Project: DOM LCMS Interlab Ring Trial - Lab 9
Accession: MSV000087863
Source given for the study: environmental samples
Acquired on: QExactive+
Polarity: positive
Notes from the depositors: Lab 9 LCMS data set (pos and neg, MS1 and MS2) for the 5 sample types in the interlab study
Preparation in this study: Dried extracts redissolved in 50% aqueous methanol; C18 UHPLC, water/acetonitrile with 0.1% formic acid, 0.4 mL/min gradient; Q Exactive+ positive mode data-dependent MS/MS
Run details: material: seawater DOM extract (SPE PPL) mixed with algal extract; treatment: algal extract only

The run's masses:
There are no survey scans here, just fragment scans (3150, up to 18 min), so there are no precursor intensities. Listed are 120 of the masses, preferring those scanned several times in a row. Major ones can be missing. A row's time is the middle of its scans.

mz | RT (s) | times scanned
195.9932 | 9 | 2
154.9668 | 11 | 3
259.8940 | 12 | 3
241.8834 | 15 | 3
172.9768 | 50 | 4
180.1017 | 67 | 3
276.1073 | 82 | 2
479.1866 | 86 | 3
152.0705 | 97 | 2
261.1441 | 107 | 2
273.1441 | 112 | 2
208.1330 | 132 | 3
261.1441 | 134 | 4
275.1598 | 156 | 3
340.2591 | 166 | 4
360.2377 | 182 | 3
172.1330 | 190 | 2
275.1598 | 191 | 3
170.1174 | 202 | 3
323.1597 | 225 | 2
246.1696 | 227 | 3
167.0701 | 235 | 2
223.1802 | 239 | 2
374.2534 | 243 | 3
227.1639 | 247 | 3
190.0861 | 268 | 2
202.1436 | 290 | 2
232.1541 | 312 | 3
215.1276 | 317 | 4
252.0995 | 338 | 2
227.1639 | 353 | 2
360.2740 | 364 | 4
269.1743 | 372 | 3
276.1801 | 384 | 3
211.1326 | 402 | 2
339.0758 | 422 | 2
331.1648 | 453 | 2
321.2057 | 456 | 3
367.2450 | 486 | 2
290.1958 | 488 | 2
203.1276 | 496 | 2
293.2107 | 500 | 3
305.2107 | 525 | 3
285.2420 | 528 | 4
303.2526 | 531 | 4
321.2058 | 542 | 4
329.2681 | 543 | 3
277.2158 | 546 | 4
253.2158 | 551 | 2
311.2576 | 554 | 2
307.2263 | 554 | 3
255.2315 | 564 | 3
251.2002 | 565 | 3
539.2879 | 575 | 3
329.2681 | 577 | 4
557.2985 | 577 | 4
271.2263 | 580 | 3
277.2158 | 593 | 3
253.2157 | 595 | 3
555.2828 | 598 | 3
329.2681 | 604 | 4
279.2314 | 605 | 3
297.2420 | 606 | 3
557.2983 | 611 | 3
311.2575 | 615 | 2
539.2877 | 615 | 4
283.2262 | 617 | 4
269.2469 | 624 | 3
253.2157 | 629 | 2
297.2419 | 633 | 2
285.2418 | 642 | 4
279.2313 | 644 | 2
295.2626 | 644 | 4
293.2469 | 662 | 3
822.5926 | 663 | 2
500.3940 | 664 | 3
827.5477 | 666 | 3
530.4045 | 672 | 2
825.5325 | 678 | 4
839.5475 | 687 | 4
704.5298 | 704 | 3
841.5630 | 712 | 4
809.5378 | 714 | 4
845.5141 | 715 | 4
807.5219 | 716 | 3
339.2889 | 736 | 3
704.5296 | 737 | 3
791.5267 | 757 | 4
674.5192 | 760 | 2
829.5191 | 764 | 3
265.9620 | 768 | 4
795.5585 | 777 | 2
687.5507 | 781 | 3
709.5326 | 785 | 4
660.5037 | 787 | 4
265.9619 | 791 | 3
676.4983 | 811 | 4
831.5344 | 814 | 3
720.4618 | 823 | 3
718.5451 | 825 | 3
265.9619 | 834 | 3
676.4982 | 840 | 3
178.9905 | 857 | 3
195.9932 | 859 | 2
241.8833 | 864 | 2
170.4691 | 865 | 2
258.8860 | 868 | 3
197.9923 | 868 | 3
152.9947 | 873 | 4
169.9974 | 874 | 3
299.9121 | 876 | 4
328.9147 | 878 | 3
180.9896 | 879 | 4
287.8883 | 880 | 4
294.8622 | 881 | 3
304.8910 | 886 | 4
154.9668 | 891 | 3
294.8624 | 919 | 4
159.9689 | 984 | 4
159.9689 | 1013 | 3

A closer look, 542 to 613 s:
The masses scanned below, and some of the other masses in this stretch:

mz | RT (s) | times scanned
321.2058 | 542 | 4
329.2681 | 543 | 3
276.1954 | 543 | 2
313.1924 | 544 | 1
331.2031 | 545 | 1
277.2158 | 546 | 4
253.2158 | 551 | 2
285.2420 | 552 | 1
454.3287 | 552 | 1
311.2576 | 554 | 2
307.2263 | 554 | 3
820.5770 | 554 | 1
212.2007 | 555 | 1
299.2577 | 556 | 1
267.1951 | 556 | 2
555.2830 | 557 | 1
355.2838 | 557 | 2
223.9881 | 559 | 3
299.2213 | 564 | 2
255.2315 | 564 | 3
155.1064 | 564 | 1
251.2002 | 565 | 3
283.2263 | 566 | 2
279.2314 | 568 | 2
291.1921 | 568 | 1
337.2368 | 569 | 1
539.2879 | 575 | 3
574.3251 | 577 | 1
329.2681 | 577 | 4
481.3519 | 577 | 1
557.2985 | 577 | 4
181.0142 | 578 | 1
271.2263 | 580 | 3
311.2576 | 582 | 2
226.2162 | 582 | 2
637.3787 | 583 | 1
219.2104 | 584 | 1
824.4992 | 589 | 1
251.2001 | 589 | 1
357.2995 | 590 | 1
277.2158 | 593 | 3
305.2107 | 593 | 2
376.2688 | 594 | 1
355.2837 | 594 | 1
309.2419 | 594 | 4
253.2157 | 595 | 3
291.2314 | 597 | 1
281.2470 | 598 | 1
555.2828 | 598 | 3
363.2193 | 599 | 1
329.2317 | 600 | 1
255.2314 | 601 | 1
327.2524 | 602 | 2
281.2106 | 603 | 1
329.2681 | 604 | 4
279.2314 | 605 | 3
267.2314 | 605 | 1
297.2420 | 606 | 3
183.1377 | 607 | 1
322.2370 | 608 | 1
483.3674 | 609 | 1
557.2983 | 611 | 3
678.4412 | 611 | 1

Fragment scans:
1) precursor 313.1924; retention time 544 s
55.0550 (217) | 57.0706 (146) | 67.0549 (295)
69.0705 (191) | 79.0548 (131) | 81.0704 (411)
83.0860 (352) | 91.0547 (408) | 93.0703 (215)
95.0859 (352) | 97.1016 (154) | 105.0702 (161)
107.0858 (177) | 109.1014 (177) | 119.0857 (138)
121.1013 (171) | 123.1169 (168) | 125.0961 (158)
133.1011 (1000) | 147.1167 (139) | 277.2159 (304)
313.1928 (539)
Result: Neutral losses: HCl to 277.2159. Fragments with one fitting formula: 147.1167 C11H15+, 133.1011 C10H13+, 125.0961 C8H13O+, 123.1169 C9H15+, 121.1013 C9H13+, 119.0857 C9H11+, 109.1014 C8H13+, 107.0858 C8H11+, 105.0702 C8H9+, 97.1016 C7H13+, 95.0859 C7H11+, 93.0703 C7H9+, 91.0547 C7H7+, 83.0860 C6H11+, 81.0704 C6H9+, 79.0548 C6H7+. Formula candidates: C17H30O3P+ 0.20. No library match.

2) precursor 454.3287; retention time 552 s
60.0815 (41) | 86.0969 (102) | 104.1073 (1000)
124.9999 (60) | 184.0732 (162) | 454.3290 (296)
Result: Likely the lipid LPC O-14:0 (C22H48NO6P, [M+H]+).
Fragment ions: 60.0815 C3H10N+; 86.0969 C5H12N+; 104.1073 C5H14NO+; 124.9999 C2H6O4P+; 184.0732 C5H15NO4P+; 454.3290 C22H49NO6P+ precursor

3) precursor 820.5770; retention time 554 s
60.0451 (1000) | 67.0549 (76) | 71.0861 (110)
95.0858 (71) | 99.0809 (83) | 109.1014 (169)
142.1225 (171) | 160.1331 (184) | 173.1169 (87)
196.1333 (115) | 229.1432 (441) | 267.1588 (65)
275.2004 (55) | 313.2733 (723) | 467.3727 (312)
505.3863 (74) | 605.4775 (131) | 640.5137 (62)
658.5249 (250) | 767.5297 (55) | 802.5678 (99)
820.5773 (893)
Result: Neutral losses: C6H10O5 to 658.5249. Fragments with one fitting formula: 160.1331 C8H18NO2+, 142.1225 C8H16NO+, 109.1014 C8H13+, 99.0809 C6H11O+, 95.0858 C7H11+. No formula scored well. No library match.

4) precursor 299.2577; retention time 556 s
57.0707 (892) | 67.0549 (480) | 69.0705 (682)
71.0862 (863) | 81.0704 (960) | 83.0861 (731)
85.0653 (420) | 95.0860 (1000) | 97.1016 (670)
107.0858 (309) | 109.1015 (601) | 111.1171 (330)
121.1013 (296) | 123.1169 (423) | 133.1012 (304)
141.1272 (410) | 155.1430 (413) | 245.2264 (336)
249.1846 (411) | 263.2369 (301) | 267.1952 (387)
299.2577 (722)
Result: Ion C18H35O3+, likely [M+H]+ of C18H34O3; structure open. Likely class: Fatty Acyls.
Possible structures for C18H34O3 [M+H]+ (probability): 9-Oxooctadecanoic acid, CCCCCCCCCC(=O)CCCCCCCC(=O)O 0.46; 10-Oxooctadecanoic acid, CCCCCCCCC(=O)CCCCCCCCC(=O)O 0.05; FA 18:1+1O, CCCCCCCCC1OC1CCCCCCCC(=O)O 0.04; other 0.45
Fragment ions: 57.0707 C4H9+; 67.0549 C5H7+; 69.0705 C5H9+; 71.0862 C5H11+; 81.0704 C6H9+; 83.0861 C6H11+; 85.0653 C5H9O+; 95.0860 C7H11+; 97.1016 C7H13+; 107.0858 C8H11+; 109.1015 C8H13+ (loss of C10H22O3); 111.1171 C8H15+ (loss of C10H20O3); 121.1013 C9H13+; 123.1169 C9H15+ (loss of C9H20O3); 133.1012 C10H13+; 141.1272 C9H17O+ (loss of C9H18O2); 155.1430 C10H19O+ (loss of C8H16O2); 245.2264 C18H29+ (loss of 3 H2O); 263.2369 C18H31O+ (loss of 2 H2O); 299.2577 C18H35O3+ precursor

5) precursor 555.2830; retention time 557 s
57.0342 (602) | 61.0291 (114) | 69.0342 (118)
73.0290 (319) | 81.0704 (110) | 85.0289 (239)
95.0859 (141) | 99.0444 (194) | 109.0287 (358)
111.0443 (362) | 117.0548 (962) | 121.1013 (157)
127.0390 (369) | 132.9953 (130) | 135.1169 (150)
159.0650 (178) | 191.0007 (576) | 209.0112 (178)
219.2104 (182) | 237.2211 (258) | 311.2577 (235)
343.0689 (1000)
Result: Fragments with one fitting formula: 135.1169 C10H15+, 127.0390 C6H7O3+, 121.1013 C9H13+, 117.0548 C5H9O3+, 111.0443 C6H7O2+, 109.0287 C6H5O2+, 99.0444 C5H7O2+, 95.0859 C7H11+, 85.0289 C4H5O2+, 81.0704 C6H9+, 73.0290 C3H5O2+. No formula scored well. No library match.

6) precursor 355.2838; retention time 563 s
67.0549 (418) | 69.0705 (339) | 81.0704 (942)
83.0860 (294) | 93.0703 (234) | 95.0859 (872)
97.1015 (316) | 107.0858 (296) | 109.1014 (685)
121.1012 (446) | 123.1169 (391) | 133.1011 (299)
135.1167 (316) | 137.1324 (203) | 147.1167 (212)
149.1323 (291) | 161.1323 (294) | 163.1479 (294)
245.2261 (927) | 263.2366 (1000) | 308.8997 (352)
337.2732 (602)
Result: Ion C21H39O4+, likely [M+H]+ of C21H38O4; structure open.
Fragment ions: 67.0549 C5H7+; 69.0705 C5H9+; 81.0704 C6H9+; 83.0860 C6H11+; 93.0703 C7H9+; 95.0859 C7H11+; 97.1015 C7H13+; 107.0858 C8H11+; 109.1014 C8H13+; 121.1012 C9H13+; 123.1169 C9H15+; 133.1011 C10H13+; 135.1167 C10H15+; 137.1324 C10H17+; 147.1167 C11H15+; 149.1323 C11H17+; 161.1323 C12H17+; 163.1479 C12H19+ (loss of C9H20O4); 245.2261 C18H29+; 263.2366 C18H31O+ (loss of C3H8O3)

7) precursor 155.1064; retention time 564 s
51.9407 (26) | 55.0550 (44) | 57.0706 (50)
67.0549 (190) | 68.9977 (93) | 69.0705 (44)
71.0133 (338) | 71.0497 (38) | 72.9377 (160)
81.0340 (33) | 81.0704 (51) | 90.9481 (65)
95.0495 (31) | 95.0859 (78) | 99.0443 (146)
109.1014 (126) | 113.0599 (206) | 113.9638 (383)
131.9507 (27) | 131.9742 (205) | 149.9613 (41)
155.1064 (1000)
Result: Ion C9H15O2+, likely [M+H]+ of C9H14O2; structure open.
Fragment ions: 55.0550 C4H7+ (loss of C5H8O2); 57.0706 C4H9+ (loss of C5H6O2); 67.0549 C5H7+ (loss of C4H8O2); 68.9977 C3HO2+ (loss of C6H14); 69.0705 C5H9+ (loss of C4H6O2); 71.0133 C3H3O2+ (loss of C6H12); 71.0497 C4H7O+ (loss of C5H8O); 81.0340 C5H5O+ (loss of C4H10O); 81.0704 C6H9+ (loss of C3H6O2); 95.0495 C6H7O+ (loss of C3H8O); 95.0859 C7H11+ (loss of C2H4O2); 99.0443 C5H7O2+ (loss of C4H8); 109.1014 C8H13+ (loss of CH2O2); 113.0599 C6H9O2+ (loss of C3H6); 155.1064 C9H15O2+ precursor

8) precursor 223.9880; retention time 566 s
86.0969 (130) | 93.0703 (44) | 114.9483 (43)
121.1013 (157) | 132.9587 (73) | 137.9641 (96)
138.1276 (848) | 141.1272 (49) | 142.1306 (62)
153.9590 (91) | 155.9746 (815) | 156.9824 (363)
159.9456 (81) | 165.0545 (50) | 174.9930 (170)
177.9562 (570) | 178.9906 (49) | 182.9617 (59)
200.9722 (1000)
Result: Reads as inorganic or metal-containing ion.

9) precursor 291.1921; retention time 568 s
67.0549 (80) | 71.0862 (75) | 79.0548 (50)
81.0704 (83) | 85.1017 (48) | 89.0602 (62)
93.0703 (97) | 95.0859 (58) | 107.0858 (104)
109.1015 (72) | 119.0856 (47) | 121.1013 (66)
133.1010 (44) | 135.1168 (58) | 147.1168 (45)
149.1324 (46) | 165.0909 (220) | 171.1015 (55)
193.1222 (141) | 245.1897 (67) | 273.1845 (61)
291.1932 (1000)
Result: Fragments with one fitting formula: 171.1015 C9H15O3+, 149.1324 C11H17+, 135.1168 C10H15+, 121.1013 C9H13+, 109.1015 C8H13+, 107.0858 C8H11+, 95.0859 C7H11+, 93.0703 C7H9+, 89.0602 C4H9O2+, 85.1017 C6H13+, 81.0704 C6H9+, 79.0548 C6H7+. No formula scored well. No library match.

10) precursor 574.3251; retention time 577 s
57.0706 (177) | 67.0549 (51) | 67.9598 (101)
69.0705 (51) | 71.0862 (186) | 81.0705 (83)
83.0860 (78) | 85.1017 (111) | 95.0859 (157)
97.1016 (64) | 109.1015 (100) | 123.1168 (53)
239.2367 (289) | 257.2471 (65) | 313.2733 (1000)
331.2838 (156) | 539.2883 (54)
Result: Tentatively the lipid SQMG 16:0 (C25H48O11S, [M+NH4]+).
Fragment ions: 57.0706 C4H9+; 67.0549 C5H7+; 69.0705 C5H9+; 71.0862 C5H11+; 81.0705 C6H9+; 83.0860 C6H11+; 85.1017 C6H13+; 95.0859 C7H11+; 97.1016 C7H13+; 109.1015 C8H13+; 123.1168 C9H15+; 239.2367 C16H31O+; 257.2471 C16H33O2+; 313.2733 C19H37O3+; 331.2838 C19H39O4+; 539.2883 C25H47O10S+ (loss of H2O + NH3)

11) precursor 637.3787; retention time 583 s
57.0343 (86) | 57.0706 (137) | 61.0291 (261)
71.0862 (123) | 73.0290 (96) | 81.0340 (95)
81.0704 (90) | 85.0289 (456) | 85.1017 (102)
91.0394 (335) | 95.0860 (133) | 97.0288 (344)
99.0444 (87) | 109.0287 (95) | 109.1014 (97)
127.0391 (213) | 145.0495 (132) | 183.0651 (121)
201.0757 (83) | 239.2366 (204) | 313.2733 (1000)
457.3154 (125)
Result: Ion formula probably C31H57O13+.
Fragment ions: 57.0343 C3H5O+; 57.0706 C4H9+; 61.0291 C2H5O2+; 71.0862 C5H11+; 73.0290 C3H5O2+; 81.0340 C5H5O+; 81.0704 C6H9+; 85.0289 C4H5O2+; 85.1017 C6H13+; 91.0394 C3H7O3+; 95.0860 C7H11+; 97.0288 C5H5O2+; 99.0444 C5H7O2+; 109.0287 C6H5O2+; 109.1014 C8H13+; 127.0391 C6H7O3+; 145.0495 C6H9O4+; 183.0651 C9H11O4+; 201.0757 C9H13O5+; 239.2366 C16H31O+; 313.2733 C19H37O3+; 457.3154 C25H45O7+ (loss of C6H12O6)

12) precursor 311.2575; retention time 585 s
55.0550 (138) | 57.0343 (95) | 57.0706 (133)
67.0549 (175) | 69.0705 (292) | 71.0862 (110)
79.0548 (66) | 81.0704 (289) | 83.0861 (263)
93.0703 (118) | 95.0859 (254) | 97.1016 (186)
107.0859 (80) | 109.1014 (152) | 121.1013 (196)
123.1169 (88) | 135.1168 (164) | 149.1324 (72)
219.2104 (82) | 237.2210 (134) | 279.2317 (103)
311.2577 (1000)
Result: Ion formula C19H35O3+; adduct and structure open. Likely class: Glycerolipids.
Fragment ions: 55.0550 C4H7+; 57.0343 C3H5O+; 57.0706 C4H9+; 67.0549 C5H7+; 69.0705 C5H9+; 71.0862 C5H11+; 79.0548 C6H7+; 81.0704 C6H9+; 83.0861 C6H11+; 93.0703 C7H9+; 95.0859 C7H11+; 97.1016 C7H13+; 107.0859 C8H11+; 109.1014 C8H13+; 121.1013 C9H13+ (loss of C10H22O3); 123.1169 C9H15+ (loss of C10H20O3); 135.1168 C10H15+ (loss of C9H20O3); 149.1324 C11H17+ (loss of C8H18O3); 219.2104 C16H27+ (loss of C3H8O3); 237.2210 C16H29O+ (loss of C3H6O2); 279.2317 C18H31O2+ (loss of CH4O); 311.2577 C19H35O3+ precursor

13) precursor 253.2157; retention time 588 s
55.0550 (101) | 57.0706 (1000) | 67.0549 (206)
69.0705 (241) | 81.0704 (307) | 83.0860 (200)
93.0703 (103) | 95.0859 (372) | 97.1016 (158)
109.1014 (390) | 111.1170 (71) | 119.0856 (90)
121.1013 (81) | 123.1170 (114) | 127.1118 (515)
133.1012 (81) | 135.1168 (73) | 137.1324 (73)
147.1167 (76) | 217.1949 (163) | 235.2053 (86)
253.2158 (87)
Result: Ion formula C16H29O2+; adduct and structure open.
Fragment ions: 55.0550 C4H7+ (loss of C12H22O2); 57.0706 C4H9+ (loss of C12H20O2); 67.0549 C5H7+ (loss of C11H22O2); 69.0705 C5H9+ (loss of C11H20O2); 81.0704 C6H9+ (loss of C10H20O2); 83.0860 C6H11+ (loss of C10H18O2); 93.0703 C7H9+ (loss of C9H20O2); 95.0859 C7H11+ (loss of C9H18O2); 97.1016 C7H13+ (loss of C9H16O2); 109.1014 C8H13+ (loss of C8H16O2); 111.1170 C8H15+ (loss of C8H14O2); 119.0856 C9H11+; 121.1013 C9H13+ (loss of C7H16O2); 123.1170 C9H15+ (loss of C7H14O2); 127.1118 C8H15O+ (loss of C8H14O); 133.1012 C10H13+; 135.1168 C10H15+ (loss of C6H14O2); 137.1324 C10H17+ (loss of C6H12O2); 217.1949 C16H25+ (loss of 2 H2O); 235.2053 C16H27O+ (loss of H2O); 253.2158 C16H29O2+ precursor

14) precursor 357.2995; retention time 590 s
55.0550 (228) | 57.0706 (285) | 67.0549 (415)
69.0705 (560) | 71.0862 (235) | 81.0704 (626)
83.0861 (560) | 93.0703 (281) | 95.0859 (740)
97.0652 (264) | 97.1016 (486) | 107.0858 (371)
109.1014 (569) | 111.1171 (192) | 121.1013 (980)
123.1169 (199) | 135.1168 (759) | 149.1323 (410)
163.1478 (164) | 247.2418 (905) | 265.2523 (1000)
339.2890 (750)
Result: MG 18:1, C21H40O4, [M+H]+ (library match). Double-bond position and branching are not determined. Compound class: monoacylglycerol.
Fragment ions: 55.0550 C4H7+; 57.0706 C4H9+; 67.0549 C5H7+; 69.0705 C5H9+; 71.0862 C5H11+; 81.0704 C6H9+; 83.0861 C6H11+; 93.0703 C7H9+; 95.0859 C7H11+; 97.0652 C6H9O+; 97.1016 C7H13+; 107.0858 C8H11+; 109.1014 C8H13+; 111.1171 C8H15+; 121.1013 C9H13+; 123.1169 C9H15+; 135.1168 C10H15+; 149.1323 C11H17+; 163.1478 C12H19+; 247.2418 C18H31+; 265.2523 C18H33O+ (loss of C3H8O3); 339.2890 C21H39O3+ (loss of H2O)

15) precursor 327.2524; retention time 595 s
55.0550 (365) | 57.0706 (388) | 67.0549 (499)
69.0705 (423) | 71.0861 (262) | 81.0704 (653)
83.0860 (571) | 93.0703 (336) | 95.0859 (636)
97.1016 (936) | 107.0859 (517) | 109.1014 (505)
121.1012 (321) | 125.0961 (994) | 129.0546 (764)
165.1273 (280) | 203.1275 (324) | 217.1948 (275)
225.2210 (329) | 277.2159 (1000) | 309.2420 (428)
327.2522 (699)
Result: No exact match. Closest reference: FA 18:1;O methyl ester ([M+H-H2O]+ 295.2632), shifted by +31.9898 (+O2). That gives C19H35O4+. The scaffold is a hypothesis.
Fragment ions: 55.0550 C4H7+; 57.0706 C4H9+; 67.0549 C5H7+; 69.0705 C5H9+; 71.0861 C5H11+; 81.0704 C6H9+; 83.0860 C6H11+; 93.0703 C7H9+; 95.0859 C7H11+; 97.1016 C7H13+; 107.0859 C8H11+; 109.1014 C8H13+; 121.1012 C9H13+; 125.0961 C8H13O+; 129.0546 C6H9O3+ (loss of C13H26O); 165.1273 C11H17O+ (loss of C8H18O3); 277.2159 C18H29O2+; 327.2522 C19H35O4+ precursor

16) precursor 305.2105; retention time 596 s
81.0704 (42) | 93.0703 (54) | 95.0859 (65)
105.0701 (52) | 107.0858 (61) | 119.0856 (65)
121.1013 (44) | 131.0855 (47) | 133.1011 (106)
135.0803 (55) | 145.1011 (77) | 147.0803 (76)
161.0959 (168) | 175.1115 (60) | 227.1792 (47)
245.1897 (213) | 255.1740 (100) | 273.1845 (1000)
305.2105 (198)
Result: Ion formula C19H29O3+; adduct and structure open.
Possible structures for C19H28O3 [M+H]+ (probability): CCC=CC=C1C(=O)C=CC1CCCCCCCC(=O)OC 0.21; other 0.79
Fragment ions: 81.0704 C6H9+; 93.0703 C7H9+; 95.0859 C7H11+; 105.0701 C8H9+; 107.0858 C8H11+ (loss of C11H18O3); 119.0856 C9H11+ (loss of C10H18O3); 121.1013 C9H13+ (loss of C10H16O3); 131.0855 C10H11+ (loss of C9H18O3); 133.1011 C10H13+ (loss of C9H16O3); 135.0803 C9H11O+ (loss of C10H18O2); 145.1011 C11H13+ (loss of C8H16O3); 147.0803 C10H11O+ (loss of C9H18O2); 161.0959 C11H13O+ (loss of C8H16O2); 175.1115 C12H15O+ (loss of C7H14O2); 227.1792 C17H23+ (loss of C2H6O3); 245.1897 C17H25O+ (loss of C2H4O2); 255.1740 C18H23O+; 273.1845 C18H25O2+ (loss of CH4O); 305.2105 C19H29O3+ precursor

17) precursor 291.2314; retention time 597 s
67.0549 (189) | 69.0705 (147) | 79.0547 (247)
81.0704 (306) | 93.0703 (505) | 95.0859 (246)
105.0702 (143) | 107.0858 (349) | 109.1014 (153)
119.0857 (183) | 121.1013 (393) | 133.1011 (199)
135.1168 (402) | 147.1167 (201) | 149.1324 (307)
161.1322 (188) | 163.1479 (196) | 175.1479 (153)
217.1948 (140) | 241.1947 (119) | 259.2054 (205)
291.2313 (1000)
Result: Ion formula C19H31O2+; adduct and structure open. Likely class: Fatty Acyls.
Fragment ions: 67.0549 C5H7+; 69.0705 C5H9+; 79.0547 C6H7+; 81.0704 C6H9+; 93.0703 C7H9+ (loss of C12H22O2); 95.0859 C7H11+ (loss of C12H20O2); 105.0702 C8H9+ (loss of C11H22O2); 107.0858 C8H11+ (loss of C11H20O2); 109.1014 C8H13+ (loss of C11H18O2); 119.0857 C9H11+ (loss of C10H20O2); 121.1013 C9H13+ (loss of C10H18O2); 133.1011 C10H13+ (loss of C9H18O2); 135.1168 C10H15+ (loss of C9H16O2); 147.1167 C11H15+ (loss of C8H16O2); 149.1324 C11H17+ (loss of C8H14O2); 161.1322 C12H17+ (loss of C7H14O2); 163.1479 C12H19+ (loss of C7H12O2); 175.1479 C13H19+ (loss of C6H12O2); 217.1948 C16H25+ (loss of C3H6O2); 241.1947 C18H25+; 259.2054 C18H27O+ (loss of CH4O); 291.2313 C19H31O2+ precursor

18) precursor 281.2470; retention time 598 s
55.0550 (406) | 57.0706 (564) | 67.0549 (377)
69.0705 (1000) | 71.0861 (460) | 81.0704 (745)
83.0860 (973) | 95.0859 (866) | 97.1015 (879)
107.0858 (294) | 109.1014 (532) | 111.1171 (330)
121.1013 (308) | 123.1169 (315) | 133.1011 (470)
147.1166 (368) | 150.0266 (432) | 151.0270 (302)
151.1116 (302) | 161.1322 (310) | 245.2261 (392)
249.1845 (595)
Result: Ion formula C18H33O2+; adduct and structure open. Likely class: Fatty Acyls.
Fragment ions: 55.0550 C4H7+; 57.0706 C4H9+; 67.0549 C5H7+; 69.0705 C5H9+; 71.0861 C5H11+; 81.0704 C6H9+; 83.0860 C6H11+ (loss of C12H22O2); 95.0859 C7H11+ (loss of C11H22O2); 97.1015 C7H13+ (loss of C11H20O2); 107.0858 C8H11+ (loss of C10H22O2); 109.1014 C8H13+ (loss of C10H20O2); 111.1171 C8H15+ (loss of C10H18O2); 121.1013 C9H13+ (loss of C9H20O2); 123.1169 C9H15+ (loss of C9H18O2); 133.1011 C10H13+; 147.1166 C11H15+; 151.1116 C10H15O+ (loss of C8H18O); 245.2261 C18H29+ (loss of 2 H2O)

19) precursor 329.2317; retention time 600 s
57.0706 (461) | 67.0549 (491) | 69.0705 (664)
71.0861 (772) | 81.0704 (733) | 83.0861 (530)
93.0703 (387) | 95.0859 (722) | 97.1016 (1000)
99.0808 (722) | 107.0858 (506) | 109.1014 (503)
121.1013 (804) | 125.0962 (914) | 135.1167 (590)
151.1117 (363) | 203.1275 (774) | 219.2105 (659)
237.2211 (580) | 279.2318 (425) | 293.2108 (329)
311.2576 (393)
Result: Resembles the [M+H]+ spectrum of FA 18:2;O (m/z 297.2424); the precursor differs by +O2. Formula C18H32O5, [M+H]+. Treat the relationship as a lead only.
Fragment ions: 57.0706 C4H9+; 67.0549 C5H7+; 69.0705 C5H9+; 71.0861 C5H11+; 81.0704 C6H9+; 83.0861 C6H11+; 93.0703 C7H9+; 95.0859 C7H11+; 97.1016 C7H13+; 99.0808 C6H11O+; 107.0858 C8H11+; 109.1014 C8H13+; 121.1013 C9H13+; 125.0962 C8H13O+; 135.1167 C10H15+ (loss of C8H18O5); 293.2108 C18H29O3+ (loss of 2 H2O)

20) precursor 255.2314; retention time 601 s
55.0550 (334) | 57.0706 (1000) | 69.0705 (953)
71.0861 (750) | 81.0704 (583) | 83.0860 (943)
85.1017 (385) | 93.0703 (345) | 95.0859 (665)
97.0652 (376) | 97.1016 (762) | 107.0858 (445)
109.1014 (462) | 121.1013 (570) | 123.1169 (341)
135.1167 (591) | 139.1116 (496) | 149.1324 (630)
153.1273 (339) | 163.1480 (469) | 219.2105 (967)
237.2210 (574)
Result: Ion formula C16H31O2+; adduct and structure open. Likely class: Fatty Acyls.
Fragment ions: 55.0550 C4H7+; 57.0706 C4H9+ (loss of C12H22O2); 69.0705 C5H9+ (loss of C11H22O2); 71.0861 C5H11+ (loss of C11H20O2); 81.0704 C6H9+ (loss of C10H22O2); 83.0860 C6H11+ (loss of C10H20O2); 85.1017 C6H13+ (loss of C10H18O2); 93.0703 C7H9+; 95.0859 C7H11+ (loss of C9H20O2); 97.0652 C6H9O+ (loss of C10H22O); 97.1016 C7H13+ (loss of C9H18O2); 107.0858 C8H11+; 109.1014 C8H13+ (loss of C8H18O2); 121.1013 C9H13+; 123.1169 C9H15+ (loss of C7H16O2); 135.1167 C10H15+; 139.1116 C9H15O+ (loss of C7H16O); 153.1273 C10H17O+ (loss of C6H14O); 219.2105 C16H27+ (loss of 2 H2O); 237.2210 C16H29O+ (loss of H2O)

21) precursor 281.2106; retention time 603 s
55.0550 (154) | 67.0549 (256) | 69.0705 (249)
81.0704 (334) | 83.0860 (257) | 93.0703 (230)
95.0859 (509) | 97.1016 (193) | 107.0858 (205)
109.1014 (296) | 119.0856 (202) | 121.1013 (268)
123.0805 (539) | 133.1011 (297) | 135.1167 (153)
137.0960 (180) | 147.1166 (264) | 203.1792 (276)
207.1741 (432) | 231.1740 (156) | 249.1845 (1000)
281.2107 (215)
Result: Ion formula C17H29O3+; adduct and structure open.
Fragment ions: 55.0550 C4H7+; 67.0549 C5H7+; 69.0705 C5H9+; 81.0704 C6H9+; 83.0860 C6H11+ (loss of C11H18O3); 93.0703 C7H9+ (loss of C10H20O3); 95.0859 C7H11+ (loss of C10H18O3); 97.1016 C7H13+ (loss of C10H16O3); 107.0858 C8H11+ (loss of C9H18O3); 109.1014 C8H13+ (loss of C9H16O3); 119.0856 C9H11+ (loss of C8H18O3); 121.1013 C9H13+ (loss of C8H16O3); 123.0805 C8H11O+ (loss of C9H18O2); 133.1011 C10H13+ (loss of C7H16O3); 135.1167 C10H15+ (loss of C7H14O3); 137.0960 C9H13O+ (loss of C8H16O2); 147.1166 C11H15+ (loss of C6H14O3); 203.1792 C15H23+ (loss of C2H6O3); 207.1741 C14H23O+ (loss of C3H6O2); 231.1740 C16H23O+; 249.1845 C16H25O2+ (loss of CH4O); 281.2107 C17H29O3+ precursor

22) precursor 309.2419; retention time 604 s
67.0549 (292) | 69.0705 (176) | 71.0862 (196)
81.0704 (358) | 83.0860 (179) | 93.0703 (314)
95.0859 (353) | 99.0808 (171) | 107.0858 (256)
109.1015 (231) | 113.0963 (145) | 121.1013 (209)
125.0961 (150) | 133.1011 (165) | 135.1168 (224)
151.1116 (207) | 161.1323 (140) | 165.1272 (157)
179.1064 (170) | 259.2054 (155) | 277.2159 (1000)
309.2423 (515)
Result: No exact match. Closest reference: FA 18:1;O methyl ester ([M+H-H2O]+ 295.2632), shifted by +13.9793 (+O -H2). That gives C19H33O3+. The scaffold is a hypothesis.
Fragment ions: 67.0549 C5H7+; 69.0705 C5H9+; 71.0862 C5H11+; 81.0704 C6H9+; 83.0860 C6H11+; 93.0703 C7H9+; 95.0859 C7H11+; 99.0808 C6H11O+; 107.0858 C8H11+; 109.1015 C8H13+; 121.1013 C9H13+ (loss of C10H20O3); 125.0961 C8H13O+ (loss of C11H20O2); 133.1011 C10H13+ (loss of C9H20O3); 135.1168 C10H15+ (loss of C9H18O3); 151.1116 C10H15O+ (loss of C9H18O2); 161.1323 C12H17+ (loss of C7H16O3); 165.1272 C11H17O+ (loss of C8H16O2); 179.1064 C11H15O2+ (loss of C8H18O); 259.2054 C18H27O+; 277.2159 C18H29O2+ (loss of CH4O); 309.2423 C19H33O3+ precursor

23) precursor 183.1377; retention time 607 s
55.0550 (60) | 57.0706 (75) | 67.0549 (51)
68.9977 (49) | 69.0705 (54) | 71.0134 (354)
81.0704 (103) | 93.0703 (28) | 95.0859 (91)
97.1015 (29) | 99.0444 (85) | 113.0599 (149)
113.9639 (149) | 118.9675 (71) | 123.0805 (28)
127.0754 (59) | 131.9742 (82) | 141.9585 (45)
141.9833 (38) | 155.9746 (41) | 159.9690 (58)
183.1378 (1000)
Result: Ion C11H19O2+, likely [M+H]+ of C11H18O2; structure open.
Fragment ions: 55.0550 C4H7+ (loss of C7H12O2); 57.0706 C4H9+ (loss of C7H10O2); 67.0549 C5H7+ (loss of C6H12O2); 68.9977 C3HO2+ (loss of C8H18); 69.0705 C5H9+ (loss of C6H10O2); 71.0134 C3H3O2+ (loss of C8H16); 81.0704 C6H9+ (loss of C5H10O2); 93.0703 C7H9+ (loss of C4H10O2); 95.0859 C7H11+ (loss of C4H8O2); 97.1015 C7H13+ (loss of C4H6O2); 99.0444 C5H7O2+ (loss of C6H12); 113.0599 C6H9O2+ (loss of C5H10); 123.0805 C8H11O+ (loss of C3H8O); 127.0754 C7H11O2+ (loss of C4H8); 183.1378 C11H19O2+ precursor

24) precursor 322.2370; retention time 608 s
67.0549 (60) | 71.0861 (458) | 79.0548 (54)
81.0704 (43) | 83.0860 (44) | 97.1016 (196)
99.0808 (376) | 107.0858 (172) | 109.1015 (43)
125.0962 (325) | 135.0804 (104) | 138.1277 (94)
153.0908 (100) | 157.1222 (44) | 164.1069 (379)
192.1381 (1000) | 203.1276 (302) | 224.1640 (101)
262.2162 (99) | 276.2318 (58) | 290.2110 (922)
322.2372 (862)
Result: Ion C19H32NO3+, likely [M+H]+ of C19H31NO3; structure open. Likely class: Organooxygen compounds.
Fragment ions: 67.0549 C5H7+; 71.0861 C5H11+; 79.0548 C6H7+; 81.0704 C6H9+; 83.0860 C6H11+; 97.1016 C7H13+; 99.0808 C6H11O+; 107.0858 C8H11+; 109.1015 C8H13+; 125.0962 C8H13O+ (loss of C11H19NO2); 135.0804 C9H11O+ (loss of C10H21NO2); 138.1277 C9H16N+ (loss of C10H16O3); 153.0908 C9H13O2+ (loss of C10H19NO); 157.1222 C9H17O2+ (loss of C10H15NO); 164.1069 C10H14NO+ (loss of C9H18O2); 192.1381 C12H18NO+ (loss of C7H14O2); 224.1640 C13H22NO2+ (loss of C6H10O); 262.2162 C17H28NO+ (loss of C2H4O2); 276.2318 C18H30NO+ (loss of CH2O2); 290.2110 C18H28NO2+ (loss of CH4O); 322.2372 C19H32NO3+ precursor

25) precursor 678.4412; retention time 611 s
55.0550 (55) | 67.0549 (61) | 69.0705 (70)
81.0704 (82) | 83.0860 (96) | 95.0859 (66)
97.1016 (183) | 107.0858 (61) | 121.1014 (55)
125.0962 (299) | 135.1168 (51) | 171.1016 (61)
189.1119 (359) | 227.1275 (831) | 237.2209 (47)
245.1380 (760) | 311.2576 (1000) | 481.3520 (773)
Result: Ion C34H64NO12+, likely [M+NH4]+ of C34H60O12; structure open.
Fragment ions: 55.0550 C4H7+; 67.0549 C5H7+; 69.0705 C5H9+; 81.0704 C6H9+; 83.0860 C6H11+; 95.0859 C7H11+; 97.1016 C7H13+; 107.0858 C8H11+; 121.1014 C9H13+; 125.0962 C8H13O+; 135.1168 C10H15+; 171.1016 C9H15O3+; 189.1119 C9H17O4+; 227.1275 C12H19O4+; 237.2209 C16H29O+; 245.1380 C12H21O5+; 311.2576 C19H35O3+; 481.3520 C28H49O6+ (loss of C6H15NO6)

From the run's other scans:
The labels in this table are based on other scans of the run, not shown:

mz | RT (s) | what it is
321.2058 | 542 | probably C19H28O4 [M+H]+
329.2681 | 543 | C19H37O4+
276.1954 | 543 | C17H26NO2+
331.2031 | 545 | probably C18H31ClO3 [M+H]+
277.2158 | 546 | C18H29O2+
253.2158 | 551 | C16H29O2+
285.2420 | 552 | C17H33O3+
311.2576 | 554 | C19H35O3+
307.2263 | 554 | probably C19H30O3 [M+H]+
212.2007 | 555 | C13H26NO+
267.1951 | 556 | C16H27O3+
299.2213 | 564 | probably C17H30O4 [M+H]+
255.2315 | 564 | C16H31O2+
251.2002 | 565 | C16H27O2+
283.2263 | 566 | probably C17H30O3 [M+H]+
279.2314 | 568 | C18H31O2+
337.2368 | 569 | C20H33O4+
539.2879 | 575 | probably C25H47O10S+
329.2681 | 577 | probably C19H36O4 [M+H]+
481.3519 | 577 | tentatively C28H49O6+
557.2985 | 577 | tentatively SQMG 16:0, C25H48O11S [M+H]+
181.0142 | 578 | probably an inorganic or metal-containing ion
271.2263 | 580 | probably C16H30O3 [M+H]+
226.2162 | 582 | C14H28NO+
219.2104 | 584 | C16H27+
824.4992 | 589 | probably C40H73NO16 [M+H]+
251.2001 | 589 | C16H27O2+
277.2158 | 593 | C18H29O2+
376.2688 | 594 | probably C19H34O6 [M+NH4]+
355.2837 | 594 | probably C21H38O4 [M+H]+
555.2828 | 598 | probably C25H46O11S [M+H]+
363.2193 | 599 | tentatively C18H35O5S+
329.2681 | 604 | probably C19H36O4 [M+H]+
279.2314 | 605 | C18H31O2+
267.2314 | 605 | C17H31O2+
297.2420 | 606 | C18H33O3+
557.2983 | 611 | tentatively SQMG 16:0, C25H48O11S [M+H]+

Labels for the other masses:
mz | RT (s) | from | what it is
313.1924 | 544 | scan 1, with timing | probably [M+H-H2O]+ of the molecule that gives 331.2031 (C18H31ClO3)
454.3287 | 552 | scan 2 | likely LPC O-14:0, C22H48NO6P [M+H]+
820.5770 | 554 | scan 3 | unknown
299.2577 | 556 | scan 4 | probably C18H34O3 [M+H]+
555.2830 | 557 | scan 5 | unknown
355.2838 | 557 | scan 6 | probably C21H38O4 [M+H]+
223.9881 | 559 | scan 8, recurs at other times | probably an inorganic or metal-containing ion (perhaps background, or a peak's tail)
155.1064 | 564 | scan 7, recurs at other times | probably C9H14O2 [M+H]+ (perhaps background, or a peak's tail)
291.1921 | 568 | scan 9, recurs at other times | unknown (perhaps background, or a peak's tail)
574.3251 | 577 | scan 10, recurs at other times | tentatively SQMG 16:0, C25H48O11S [M+NH4]+ (perhaps background, or a peak's tail)
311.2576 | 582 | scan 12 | C19H35O3+
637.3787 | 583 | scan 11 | tentatively C31H57O13+
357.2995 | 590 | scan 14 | putatively MG 18:1, C21H40O4 [M+H]+
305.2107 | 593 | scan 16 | C19H29O3+
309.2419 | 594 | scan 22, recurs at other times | C19H33O3+ (perhaps background, or a peak's tail)
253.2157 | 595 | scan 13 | C16H29O2+
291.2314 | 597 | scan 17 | C19H31O2+
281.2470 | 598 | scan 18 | C18H33O2+
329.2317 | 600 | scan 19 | probably C18H32O5 [M+H]+
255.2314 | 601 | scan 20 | C16H31O2+
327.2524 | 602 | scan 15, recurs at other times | C19H35O4+ (perhaps background, or a peak's tail)
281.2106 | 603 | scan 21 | C17H29O3+
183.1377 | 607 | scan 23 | probably C11H18O2 [M+H]+
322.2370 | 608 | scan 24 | probably C19H31NO3 [M+H]+
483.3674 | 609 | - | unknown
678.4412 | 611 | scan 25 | probably C34H60O12 [M+NH4]+

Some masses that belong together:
- At 545 s, 2 masses probably come from one molecule, C18H31ClO3: 331.2031 [M+H]+ and 313.1924 [M+H-H2O]+.